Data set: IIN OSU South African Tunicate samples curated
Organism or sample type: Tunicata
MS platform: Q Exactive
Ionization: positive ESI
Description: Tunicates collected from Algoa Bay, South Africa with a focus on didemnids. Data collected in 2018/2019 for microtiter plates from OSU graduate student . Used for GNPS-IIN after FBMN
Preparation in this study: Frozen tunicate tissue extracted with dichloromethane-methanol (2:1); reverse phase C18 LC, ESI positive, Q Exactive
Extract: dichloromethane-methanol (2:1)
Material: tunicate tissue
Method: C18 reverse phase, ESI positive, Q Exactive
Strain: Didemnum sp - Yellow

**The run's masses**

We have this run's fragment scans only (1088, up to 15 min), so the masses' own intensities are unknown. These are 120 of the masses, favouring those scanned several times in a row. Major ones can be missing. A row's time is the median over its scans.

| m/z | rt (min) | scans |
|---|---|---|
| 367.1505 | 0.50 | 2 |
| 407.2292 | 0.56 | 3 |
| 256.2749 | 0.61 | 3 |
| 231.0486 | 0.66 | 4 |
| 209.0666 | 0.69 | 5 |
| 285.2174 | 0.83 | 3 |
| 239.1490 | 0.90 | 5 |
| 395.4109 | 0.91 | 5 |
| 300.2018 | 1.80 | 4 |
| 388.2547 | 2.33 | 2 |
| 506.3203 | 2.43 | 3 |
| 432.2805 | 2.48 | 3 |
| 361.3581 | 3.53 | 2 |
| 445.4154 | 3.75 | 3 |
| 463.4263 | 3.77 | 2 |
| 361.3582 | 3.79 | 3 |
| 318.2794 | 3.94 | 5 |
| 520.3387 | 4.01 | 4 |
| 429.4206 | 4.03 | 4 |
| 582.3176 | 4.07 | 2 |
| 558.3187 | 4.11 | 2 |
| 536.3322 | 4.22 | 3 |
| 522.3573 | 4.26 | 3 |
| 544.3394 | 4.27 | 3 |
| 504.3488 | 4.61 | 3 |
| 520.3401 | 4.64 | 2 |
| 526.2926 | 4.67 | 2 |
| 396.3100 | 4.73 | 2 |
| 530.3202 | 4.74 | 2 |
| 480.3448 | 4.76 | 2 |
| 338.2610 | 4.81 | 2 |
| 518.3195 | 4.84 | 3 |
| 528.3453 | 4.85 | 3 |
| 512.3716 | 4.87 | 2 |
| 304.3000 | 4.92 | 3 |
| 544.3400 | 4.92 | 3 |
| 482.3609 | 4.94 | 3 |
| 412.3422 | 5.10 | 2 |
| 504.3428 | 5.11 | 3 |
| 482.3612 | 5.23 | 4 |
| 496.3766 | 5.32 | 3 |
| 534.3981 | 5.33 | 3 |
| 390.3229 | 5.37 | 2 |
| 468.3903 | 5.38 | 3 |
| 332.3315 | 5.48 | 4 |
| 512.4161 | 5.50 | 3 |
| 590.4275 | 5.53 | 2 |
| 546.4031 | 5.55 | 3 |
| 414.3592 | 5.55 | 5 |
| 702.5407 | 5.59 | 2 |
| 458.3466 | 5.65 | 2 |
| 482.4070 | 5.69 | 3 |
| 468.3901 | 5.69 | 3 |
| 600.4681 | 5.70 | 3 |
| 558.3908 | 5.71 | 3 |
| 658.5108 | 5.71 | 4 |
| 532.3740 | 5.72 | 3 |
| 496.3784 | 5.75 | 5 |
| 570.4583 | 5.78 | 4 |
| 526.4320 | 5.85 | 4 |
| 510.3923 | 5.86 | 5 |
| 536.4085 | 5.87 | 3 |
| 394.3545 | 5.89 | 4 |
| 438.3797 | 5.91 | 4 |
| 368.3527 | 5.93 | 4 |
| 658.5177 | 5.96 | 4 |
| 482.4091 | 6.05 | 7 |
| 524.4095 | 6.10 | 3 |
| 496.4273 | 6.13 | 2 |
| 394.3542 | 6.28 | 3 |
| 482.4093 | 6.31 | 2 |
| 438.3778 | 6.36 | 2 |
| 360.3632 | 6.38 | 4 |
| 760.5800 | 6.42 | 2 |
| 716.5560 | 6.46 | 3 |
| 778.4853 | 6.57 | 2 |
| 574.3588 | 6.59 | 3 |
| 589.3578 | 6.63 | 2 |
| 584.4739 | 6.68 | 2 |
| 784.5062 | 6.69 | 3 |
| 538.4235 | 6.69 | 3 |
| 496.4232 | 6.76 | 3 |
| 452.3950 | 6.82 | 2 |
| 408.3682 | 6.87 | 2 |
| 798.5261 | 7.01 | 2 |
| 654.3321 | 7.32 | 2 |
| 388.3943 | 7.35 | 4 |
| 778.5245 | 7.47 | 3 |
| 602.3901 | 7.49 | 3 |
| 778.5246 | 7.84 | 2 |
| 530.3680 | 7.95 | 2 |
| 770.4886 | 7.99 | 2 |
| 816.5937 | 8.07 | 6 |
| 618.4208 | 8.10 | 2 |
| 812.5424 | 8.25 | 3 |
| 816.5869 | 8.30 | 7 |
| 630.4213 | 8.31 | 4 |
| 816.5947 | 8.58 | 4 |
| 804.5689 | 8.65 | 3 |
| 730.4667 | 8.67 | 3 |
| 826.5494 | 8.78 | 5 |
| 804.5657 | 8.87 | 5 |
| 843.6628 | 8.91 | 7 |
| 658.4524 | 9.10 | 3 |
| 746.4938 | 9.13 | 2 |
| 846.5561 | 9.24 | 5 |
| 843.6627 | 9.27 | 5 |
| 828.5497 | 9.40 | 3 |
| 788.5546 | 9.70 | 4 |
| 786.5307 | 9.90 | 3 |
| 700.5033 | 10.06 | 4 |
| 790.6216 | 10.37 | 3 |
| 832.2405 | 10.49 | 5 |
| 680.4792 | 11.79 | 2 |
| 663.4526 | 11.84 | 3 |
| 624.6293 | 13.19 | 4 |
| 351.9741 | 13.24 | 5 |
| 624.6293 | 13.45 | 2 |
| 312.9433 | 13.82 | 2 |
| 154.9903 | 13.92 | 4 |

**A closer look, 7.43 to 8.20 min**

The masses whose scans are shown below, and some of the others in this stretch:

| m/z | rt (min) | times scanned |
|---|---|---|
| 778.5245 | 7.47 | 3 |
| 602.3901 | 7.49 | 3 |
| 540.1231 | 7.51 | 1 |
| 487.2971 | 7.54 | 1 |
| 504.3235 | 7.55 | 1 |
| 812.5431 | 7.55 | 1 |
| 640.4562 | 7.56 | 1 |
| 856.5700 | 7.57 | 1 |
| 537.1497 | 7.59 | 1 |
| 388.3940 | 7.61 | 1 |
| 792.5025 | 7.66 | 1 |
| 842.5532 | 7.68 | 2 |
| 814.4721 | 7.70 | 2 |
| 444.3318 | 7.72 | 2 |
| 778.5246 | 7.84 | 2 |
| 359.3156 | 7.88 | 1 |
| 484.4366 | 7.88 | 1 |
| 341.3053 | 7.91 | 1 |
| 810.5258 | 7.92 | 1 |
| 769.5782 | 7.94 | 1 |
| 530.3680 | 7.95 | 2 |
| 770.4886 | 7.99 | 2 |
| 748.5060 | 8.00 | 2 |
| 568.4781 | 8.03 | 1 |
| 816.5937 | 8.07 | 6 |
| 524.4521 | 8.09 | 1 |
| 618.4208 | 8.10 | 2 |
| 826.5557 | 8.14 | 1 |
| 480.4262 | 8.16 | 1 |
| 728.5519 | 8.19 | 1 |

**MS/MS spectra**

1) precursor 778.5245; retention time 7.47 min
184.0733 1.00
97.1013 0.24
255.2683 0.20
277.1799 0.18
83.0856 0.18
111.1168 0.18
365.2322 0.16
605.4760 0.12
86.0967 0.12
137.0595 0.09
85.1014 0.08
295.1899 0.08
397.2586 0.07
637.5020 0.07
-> Low-mass fragments fit 111.1168 C8H15+, 97.1013 C7H13+, 86.0967 C5H12N+, 85.1014 C6H13+, 83.0856 C6H11+.

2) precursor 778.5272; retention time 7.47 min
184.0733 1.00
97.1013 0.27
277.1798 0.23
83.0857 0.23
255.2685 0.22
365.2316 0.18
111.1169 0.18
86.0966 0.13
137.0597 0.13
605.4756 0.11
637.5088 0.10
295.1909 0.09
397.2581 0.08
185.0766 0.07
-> Neutral losses: C2H8NO4P to 637.5088. Low-mass fragments fit 111.1169 C8H15+, 97.1013 C7H13+, 86.0966 C5H12N+, 83.0857 C6H11+.

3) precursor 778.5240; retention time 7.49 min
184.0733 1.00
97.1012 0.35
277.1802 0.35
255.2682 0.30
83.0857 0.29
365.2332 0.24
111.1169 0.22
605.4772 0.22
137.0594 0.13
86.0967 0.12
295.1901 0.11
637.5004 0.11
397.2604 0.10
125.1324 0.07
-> Low-mass fragments fit 125.1324 C9H17+, 111.1169 C8H15+, 97.1012 C7H13+, 86.0967 C5H12N+, 83.0857 C6H11+.

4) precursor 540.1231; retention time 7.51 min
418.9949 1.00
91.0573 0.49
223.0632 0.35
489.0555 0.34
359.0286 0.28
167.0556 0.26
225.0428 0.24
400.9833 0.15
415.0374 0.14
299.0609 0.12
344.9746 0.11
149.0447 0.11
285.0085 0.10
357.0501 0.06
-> Likely siloxane background ion. Estimated probability 0.95.

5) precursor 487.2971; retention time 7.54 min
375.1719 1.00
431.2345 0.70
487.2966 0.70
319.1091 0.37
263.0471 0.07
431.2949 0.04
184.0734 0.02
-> Tentatively CC(C)(C)c1cc2c(c(C(C)(C)C)c1)OP(=O)(O)Oc1c(cc(C(C)(C)C)cc1C(C)(C)C)C2 (C29H43O4P, [M+H]+). Estimated probability 0.53. Class: Organic phosphoric acids and derivatives.
Structure candidates for C29H43O4P [M+H]+, most likely first:
CC(C)(C)c1cc2c(c(C(C)(C)C)c1)OP(=O)(O)Oc1c(cc(C(C)(C)C)cc1C(C)(C)C)C2, p=53%
CC(C)(C)c1ccc2c(C(C)(C)C)c1Cc1c(C(C)(C)C)ccc(c1C(C)(C)C)OP(=O)(O)O2, p=4%
COP1(=O)Oc2c(cc(C(C)(C)C)cc2C(C)(C)C)-c2cc(C(C)(C)C)cc(C(C)(C)C)c2O1, p=4%
CC(C)(C)c1cc2c(c(C(C)(C)C)c1)Cc1c(cc(C(C)(C)C)cc1C(C)(C)C)OP(=O)(O)O2, p=4%
not listed, p=35%
Peak formulas, by exact mass:
m/z 263.0471 C13H12O4P+
m/z 319.1091 C17H20O4P+
m/z 375.1719 C21H28O4P+
m/z 431.2345 C25H36O4P+ loss of C4H8
m/z 487.2966 C29H44O4P+ precursor

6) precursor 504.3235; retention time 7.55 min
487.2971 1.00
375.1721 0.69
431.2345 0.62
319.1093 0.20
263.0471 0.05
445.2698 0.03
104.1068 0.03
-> Comes out with scan 5, and the two masses fit one molecule, C29H43O4P, as [M+H]+ there and [M+NH4]+ here. Tentatively CC(C)(C)c1cc2c(c(C(C)(C)C)c1)OP(=O)(O)Oc1c(cc(C(C)(C)C)cc1C(C)(C)C)C2 (C29H43O4P, [M+NH4]+). Estimated probability 0.62.
Structure candidates for C29H43O4P [M+NH4]+, most likely first:
CC(C)(C)c1cc2c(c(C(C)(C)C)c1)OP(=O)(O)Oc1c(cc(C(C)(C)C)cc1C(C)(C)C)C2, p=62%
not listed, p=38%
Peak formulas, by exact mass:
m/z 263.0471 C13H12O4P+
m/z 319.1093 C17H20O4P+
m/z 375.1721 C21H28O4P+
m/z 431.2345 C25H36O4P+ loss of C4H11N
m/z 487.2971 C29H44O4P+ loss of NH3

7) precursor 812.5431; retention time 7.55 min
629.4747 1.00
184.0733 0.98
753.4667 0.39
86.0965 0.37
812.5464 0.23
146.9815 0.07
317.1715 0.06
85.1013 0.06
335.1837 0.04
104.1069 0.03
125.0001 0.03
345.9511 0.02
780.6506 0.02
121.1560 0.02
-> Ion C44H79NO10P+, likely [M+H]+ of C44H78NO10P; structure open. Estimated probability 0.76. Class: Glycerophospholipids.
Peak formulas, by exact mass:
m/z 85.1013 C6H13+
m/z 86.0965 C5H12N+
m/z 317.1715 C12H30O7P+
m/z 629.4747 C32H70O9P+
m/z 812.5464 C44H79NO10P+ precursor

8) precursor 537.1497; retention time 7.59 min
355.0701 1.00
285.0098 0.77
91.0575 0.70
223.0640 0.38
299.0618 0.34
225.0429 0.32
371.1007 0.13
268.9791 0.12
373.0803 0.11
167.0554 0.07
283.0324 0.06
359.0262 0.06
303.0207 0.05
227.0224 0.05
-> Likely siloxane background ion. Estimated probability 0.95.

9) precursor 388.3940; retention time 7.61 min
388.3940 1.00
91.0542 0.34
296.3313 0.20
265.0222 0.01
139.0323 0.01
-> Tentatively N-Benzyldimethylstearyl ammonium, CCCCCCCCCCCCCCCCCC[N+](C)(C)Cc1ccccc1 or a related isomer (C27H50N, [M]+). Estimated probability 0.66. Class: Benzene and substituted derivatives.
Peak formulas, by exact mass:
m/z 91.0542 C7H7+
m/z 296.3313 C20H42N+ loss of C7H8
m/z 388.3940 C27H50N+ precursor

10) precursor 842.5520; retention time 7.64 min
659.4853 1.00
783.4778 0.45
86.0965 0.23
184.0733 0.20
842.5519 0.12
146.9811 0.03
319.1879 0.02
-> Neutral losses: C3H9N to 783.4778. Low-mass fragments fit 86.0965 C5H12N+.

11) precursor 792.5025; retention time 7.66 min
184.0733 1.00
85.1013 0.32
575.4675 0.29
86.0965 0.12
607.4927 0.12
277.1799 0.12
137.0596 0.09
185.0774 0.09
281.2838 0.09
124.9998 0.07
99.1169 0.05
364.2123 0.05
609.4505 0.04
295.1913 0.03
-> Tentatively the lipid PS 34:2;O2 (C40H74NO12P, [M+H]+). Estimated probability 0.61.
Peak formulas, by exact mass:
m/z 85.1013 C6H13+
m/z 86.0965 C5H12N+
m/z 99.1169 C7H15+
m/z 124.9998 C2H6O4P+
m/z 137.0596 C8H9O2+
m/z 277.1799 C17H25O3+
m/z 281.2838 C19H37O+
m/z 364.2123 C20H30NO5+
m/z 575.4675 C36H63O5+
m/z 607.4927 C37H67O6+

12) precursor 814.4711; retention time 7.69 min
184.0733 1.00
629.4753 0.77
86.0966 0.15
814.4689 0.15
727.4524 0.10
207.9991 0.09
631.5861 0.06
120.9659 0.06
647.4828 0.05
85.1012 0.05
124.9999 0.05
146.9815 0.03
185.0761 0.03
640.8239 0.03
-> Low-mass fragments fit 86.0966 C5H12N+, 85.1012 C6H13+.

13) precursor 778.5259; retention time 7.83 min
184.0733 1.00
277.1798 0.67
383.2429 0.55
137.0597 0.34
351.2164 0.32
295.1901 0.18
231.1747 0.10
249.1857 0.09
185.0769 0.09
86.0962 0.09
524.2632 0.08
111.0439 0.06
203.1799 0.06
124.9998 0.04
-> Low-mass fragments fit 111.0439 C6H7O2+, 86.0962 C5H12N+.

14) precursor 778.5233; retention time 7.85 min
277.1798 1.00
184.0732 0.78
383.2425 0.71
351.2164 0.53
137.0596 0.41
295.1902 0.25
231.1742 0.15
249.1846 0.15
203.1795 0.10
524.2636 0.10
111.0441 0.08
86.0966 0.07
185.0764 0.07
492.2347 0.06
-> Low-mass fragments fit 111.0441 C6H7O2+, 86.0966 C5H12N+.

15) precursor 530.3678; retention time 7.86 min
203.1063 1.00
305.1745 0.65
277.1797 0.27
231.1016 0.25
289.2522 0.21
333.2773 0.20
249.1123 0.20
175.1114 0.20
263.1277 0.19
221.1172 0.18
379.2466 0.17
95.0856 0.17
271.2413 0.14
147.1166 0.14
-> Ion C28H52NO8+, likely [M+NH4]+ of C28H48O8; structure open. This scan alone may not settle the call. Estimated probability 0.72.
Peak formulas, by exact mass:
m/z 95.0856 C7H11+
m/z 147.1166 C11H15+
m/z 175.1114 C12H15O+
m/z 203.1063 C13H15O2+
m/z 221.1172 C13H17O3+
m/z 231.1016 C14H15O3+
m/z 249.1123 C14H17O4+
m/z 263.1277 C15H19O4+
m/z 271.2413 C20H31+
m/z 277.1797 C17H25O3+
m/z 289.2522 C20H33O+

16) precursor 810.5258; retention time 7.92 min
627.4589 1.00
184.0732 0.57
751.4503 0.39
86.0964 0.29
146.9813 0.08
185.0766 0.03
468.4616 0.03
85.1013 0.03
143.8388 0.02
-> Neutral losses: C3H9N to 751.4503. Low-mass fragments fit 86.0964 C5H12N+.

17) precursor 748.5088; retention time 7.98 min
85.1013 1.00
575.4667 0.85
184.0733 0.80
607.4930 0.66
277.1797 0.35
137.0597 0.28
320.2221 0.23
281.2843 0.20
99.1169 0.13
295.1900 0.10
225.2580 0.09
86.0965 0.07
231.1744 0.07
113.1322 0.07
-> Low-mass fragments fit 113.1322 C8H17+, 99.1169 C7H15+, 86.0965 C5H12N+, 85.1013 C6H13+.

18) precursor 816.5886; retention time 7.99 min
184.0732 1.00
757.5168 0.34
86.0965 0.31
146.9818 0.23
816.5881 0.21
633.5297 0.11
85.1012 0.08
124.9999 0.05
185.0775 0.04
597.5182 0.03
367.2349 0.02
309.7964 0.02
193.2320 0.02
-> Ion formula probably C46H84NNaO7P+. Estimated probability 0.73. Class: Glycerophospholipids.
Peak formulas, by exact mass:
m/z 85.1012 C6H13+
m/z 86.0965 C5H12N+
m/z 146.9818 C2H5NaO4P+
m/z 757.5168 C43H75NaO7P+ loss of C3H9N
m/z 816.5881 C46H84NNaO7P+ precursor

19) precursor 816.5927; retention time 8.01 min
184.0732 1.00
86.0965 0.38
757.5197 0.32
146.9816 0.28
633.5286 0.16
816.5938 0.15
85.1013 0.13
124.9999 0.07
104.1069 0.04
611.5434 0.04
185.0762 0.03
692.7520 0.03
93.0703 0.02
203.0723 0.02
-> Ion formula probably C46H84NNaO7P+. Estimated probability 0.57. Class: Glycerophospholipids.
Peak formulas, by exact mass:
m/z 85.1013 C6H13+
m/z 86.0965 C5H12N+
m/z 146.9816 C2H5NaO4P+
m/z 816.5938 C46H84NNaO7P+ precursor

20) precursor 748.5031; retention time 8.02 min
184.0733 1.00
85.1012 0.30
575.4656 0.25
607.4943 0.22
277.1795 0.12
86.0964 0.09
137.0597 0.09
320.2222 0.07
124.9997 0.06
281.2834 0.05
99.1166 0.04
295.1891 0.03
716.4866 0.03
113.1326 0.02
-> Low-mass fragments fit 86.0964 C5H12N+, 85.1012 C6H13+.

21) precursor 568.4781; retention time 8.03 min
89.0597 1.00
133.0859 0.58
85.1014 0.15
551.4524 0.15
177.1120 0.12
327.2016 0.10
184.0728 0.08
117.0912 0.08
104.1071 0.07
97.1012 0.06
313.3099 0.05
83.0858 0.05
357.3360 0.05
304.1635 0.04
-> Tentatively CCCCCCCCCCCCCCCCOCCOCCOCCOCCOCCOCCOCCO or a related isomer (C30H62O8, [M+NH4]+). Estimated probability 0.69. Class: Organooxygen compounds.
Peak formulas, by exact mass:
m/z 83.0858 C6H11+
m/z 85.1014 C6H13+
m/z 97.1012 C7H13+
m/z 117.0912 C6H13O2+
m/z 327.2016 C14H31O8+
m/z 551.4524 C30H63O8+ loss of NH3

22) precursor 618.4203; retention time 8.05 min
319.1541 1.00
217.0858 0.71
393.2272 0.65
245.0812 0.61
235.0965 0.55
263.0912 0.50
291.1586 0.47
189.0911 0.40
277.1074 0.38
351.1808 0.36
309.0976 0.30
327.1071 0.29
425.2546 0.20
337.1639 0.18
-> Not annotated.

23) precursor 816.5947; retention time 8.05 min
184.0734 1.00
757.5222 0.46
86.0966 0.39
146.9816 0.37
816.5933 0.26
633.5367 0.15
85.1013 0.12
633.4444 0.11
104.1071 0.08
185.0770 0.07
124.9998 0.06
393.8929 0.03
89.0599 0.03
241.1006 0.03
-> Neutral losses: C3H9N to 757.5222. Low-mass fragments fit 104.1071 C5H14NO+, 86.0966 C5H12N+, 85.1013 C6H13+.

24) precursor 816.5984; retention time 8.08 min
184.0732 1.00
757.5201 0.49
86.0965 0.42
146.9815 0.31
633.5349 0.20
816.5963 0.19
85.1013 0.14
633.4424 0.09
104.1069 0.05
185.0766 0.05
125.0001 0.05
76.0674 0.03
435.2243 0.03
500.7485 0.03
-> Low-mass fragments fit 104.1069 C5H14NO+, 86.0965 C5H12N+, 85.1013 C6H13+.

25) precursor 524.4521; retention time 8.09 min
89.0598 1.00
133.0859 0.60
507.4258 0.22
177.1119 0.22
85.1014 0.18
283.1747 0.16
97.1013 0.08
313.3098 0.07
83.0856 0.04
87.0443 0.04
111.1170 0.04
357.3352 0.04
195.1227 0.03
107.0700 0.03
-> Tentatively CCCCCCCCCCCCCCCCOCCOCCOCCOCCOCCOCCO or a related isomer (C28H58O7, [M+NH4]+). Estimated probability 0.57. Class: Organooxygen compounds.
Peak formulas, by exact mass:
m/z 83.0856 C6H11+
m/z 85.1014 C6H13+
m/z 87.0443 C4H7O2+
m/z 97.1013 C7H13+
m/z 111.1170 C8H15+
m/z 283.1747 C12H27O7+
m/z 507.4258 C28H59O7+ loss of NH3

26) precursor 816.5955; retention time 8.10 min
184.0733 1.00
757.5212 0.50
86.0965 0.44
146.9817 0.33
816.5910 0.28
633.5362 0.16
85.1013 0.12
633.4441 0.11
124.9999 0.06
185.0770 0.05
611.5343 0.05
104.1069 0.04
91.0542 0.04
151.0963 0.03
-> Neutral losses: C3H9N to 757.5212. Low-mass fragments fit 86.0965 C5H12N+, 85.1013 C6H13+.

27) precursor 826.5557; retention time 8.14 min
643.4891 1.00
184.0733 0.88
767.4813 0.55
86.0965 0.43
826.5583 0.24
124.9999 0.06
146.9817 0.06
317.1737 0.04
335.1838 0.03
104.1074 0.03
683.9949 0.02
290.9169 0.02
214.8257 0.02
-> Neutral losses: C3H9N to 767.4813. Low-mass fragments fit 86.0965 C5H12N+.

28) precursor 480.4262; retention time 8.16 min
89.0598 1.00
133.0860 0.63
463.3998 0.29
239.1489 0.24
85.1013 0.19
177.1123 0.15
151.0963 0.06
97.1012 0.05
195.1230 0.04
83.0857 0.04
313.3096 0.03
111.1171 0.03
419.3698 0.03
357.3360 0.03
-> Tentatively 2-[2-[2-[2-(2-hexadecoxyethoxy)ethoxy]ethoxy]ethoxy]ethanol, CCCCCCCCCCCCCCCCOCCOCCOCCOCCOCCO or a related isomer (C26H54O6, [M+NH4]+). Estimated probability 0.69. Class: Organooxygen compounds.
Peak formulas, by exact mass:
m/z 83.0857 C6H11+
m/z 85.1013 C6H13+
m/z 97.1012 C7H13+
m/z 151.0963 C6H15O4+
m/z 195.1230 C8H19O5+
m/z 239.1489 C10H23O6+
m/z 463.3998 C26H55O6+ loss of NH3

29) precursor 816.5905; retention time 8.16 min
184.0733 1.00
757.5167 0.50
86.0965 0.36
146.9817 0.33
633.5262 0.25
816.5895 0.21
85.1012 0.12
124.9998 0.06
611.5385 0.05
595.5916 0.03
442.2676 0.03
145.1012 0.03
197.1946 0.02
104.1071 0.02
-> Ion formula probably C46H84NNaO7P+. Estimated probability 0.57. Class: Glycerophospholipids.
Peak formulas, by exact mass:
m/z 85.1012 C6H13+
m/z 86.0965 C5H12N+
m/z 146.9817 C2H5NaO4P+
m/z 633.5262 C43H69O3+
m/z 757.5167 C43H75NaO7P+ loss of C3H9N
m/z 816.5895 C46H84NNaO7P+ precursor

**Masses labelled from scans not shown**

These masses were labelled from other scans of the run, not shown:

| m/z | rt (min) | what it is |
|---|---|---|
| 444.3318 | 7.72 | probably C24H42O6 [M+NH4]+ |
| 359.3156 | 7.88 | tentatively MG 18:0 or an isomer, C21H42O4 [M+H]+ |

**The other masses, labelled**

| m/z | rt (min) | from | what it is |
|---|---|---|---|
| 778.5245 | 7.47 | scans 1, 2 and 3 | unlabelled |
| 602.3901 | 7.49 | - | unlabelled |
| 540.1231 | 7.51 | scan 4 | probably a siloxane background ion |
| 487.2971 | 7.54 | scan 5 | tentatively CC(C)(C)c1cc2c(c(C(C)(C)C)c1)OP(=O)(O)Oc1c(cc(C(C)(C)C)cc1C(C)(C)C)C2, C29H43O4P [M+H]+, usually a lab contaminant |
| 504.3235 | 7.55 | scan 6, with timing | probably [M+NH4]+ of the molecule that gives 487.2971 (C29H43O4P), usually a lab contaminant |
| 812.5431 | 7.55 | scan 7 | probably C44H78NO10P [M+H]+ |
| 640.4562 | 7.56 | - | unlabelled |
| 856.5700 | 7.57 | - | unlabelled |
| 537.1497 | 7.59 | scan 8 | probably a siloxane background ion |
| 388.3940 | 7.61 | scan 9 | tentatively N-Benzyldimethylstearyl ammonium or an isomer, C27H50N [M]+, usually a lab contaminant |
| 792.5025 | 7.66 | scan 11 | tentatively PS 34:2;O2, C40H74NO12P [M+H]+ |
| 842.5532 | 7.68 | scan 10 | unlabelled |
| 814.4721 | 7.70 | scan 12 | unlabelled |
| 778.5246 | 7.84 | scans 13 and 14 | unlabelled |
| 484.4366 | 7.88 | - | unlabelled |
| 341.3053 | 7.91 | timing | probably [M+H-H2O]+ of the molecule that gives 359.3156 (tentatively MG 18:0 or an isomer) |
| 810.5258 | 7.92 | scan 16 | unlabelled |
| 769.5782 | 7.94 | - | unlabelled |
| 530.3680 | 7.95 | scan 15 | probably C28H48O8 [M+NH4]+ |
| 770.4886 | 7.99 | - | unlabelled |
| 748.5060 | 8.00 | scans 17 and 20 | unlabelled |
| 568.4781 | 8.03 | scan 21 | tentatively CCCCCCCCCCCCCCCCOCCOCCOCCOCCOCCOCCOCCO or an isomer, C30H62O8 [M+NH4]+, usually a lab contaminant |
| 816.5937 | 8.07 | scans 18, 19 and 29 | tentatively C46H84NNaO7P+ |
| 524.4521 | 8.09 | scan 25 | tentatively CCCCCCCCCCCCCCCCOCCOCCOCCOCCOCCOCCO or an isomer, C28H58O7 [M+NH4]+, usually a lab contaminant |
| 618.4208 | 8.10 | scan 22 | unlabelled |
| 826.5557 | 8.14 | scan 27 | unlabelled |
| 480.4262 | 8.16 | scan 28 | tentatively 2-[2-[2-[2-(2-hexadecoxyethoxy)ethoxy]ethoxy]ethoxy]ethanol or an isomer, C26H54O6 [M+NH4]+, usually a lab contaminant |
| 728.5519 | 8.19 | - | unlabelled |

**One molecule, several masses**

- At 7.54 min, 2 masses probably come from one molecule, tentatively CC(C)(C)c1cc2c(c(C(C)(C)C)c1)OP(=O)(O)Oc1c(cc(C(C)(C)C)cc1C(C)(C)C)C2 (C29H43O4P), usually a lab contaminant: 487.2971 [M+H]+ and 504.3235 [M+NH4]+.
- At 7.88 min, 2 masses probably come from one molecule, tentatively MG 18:0 or an isomer (C21H42O4): 359.3156 [M+H]+ and 341.3053 [M+H-H2O]+.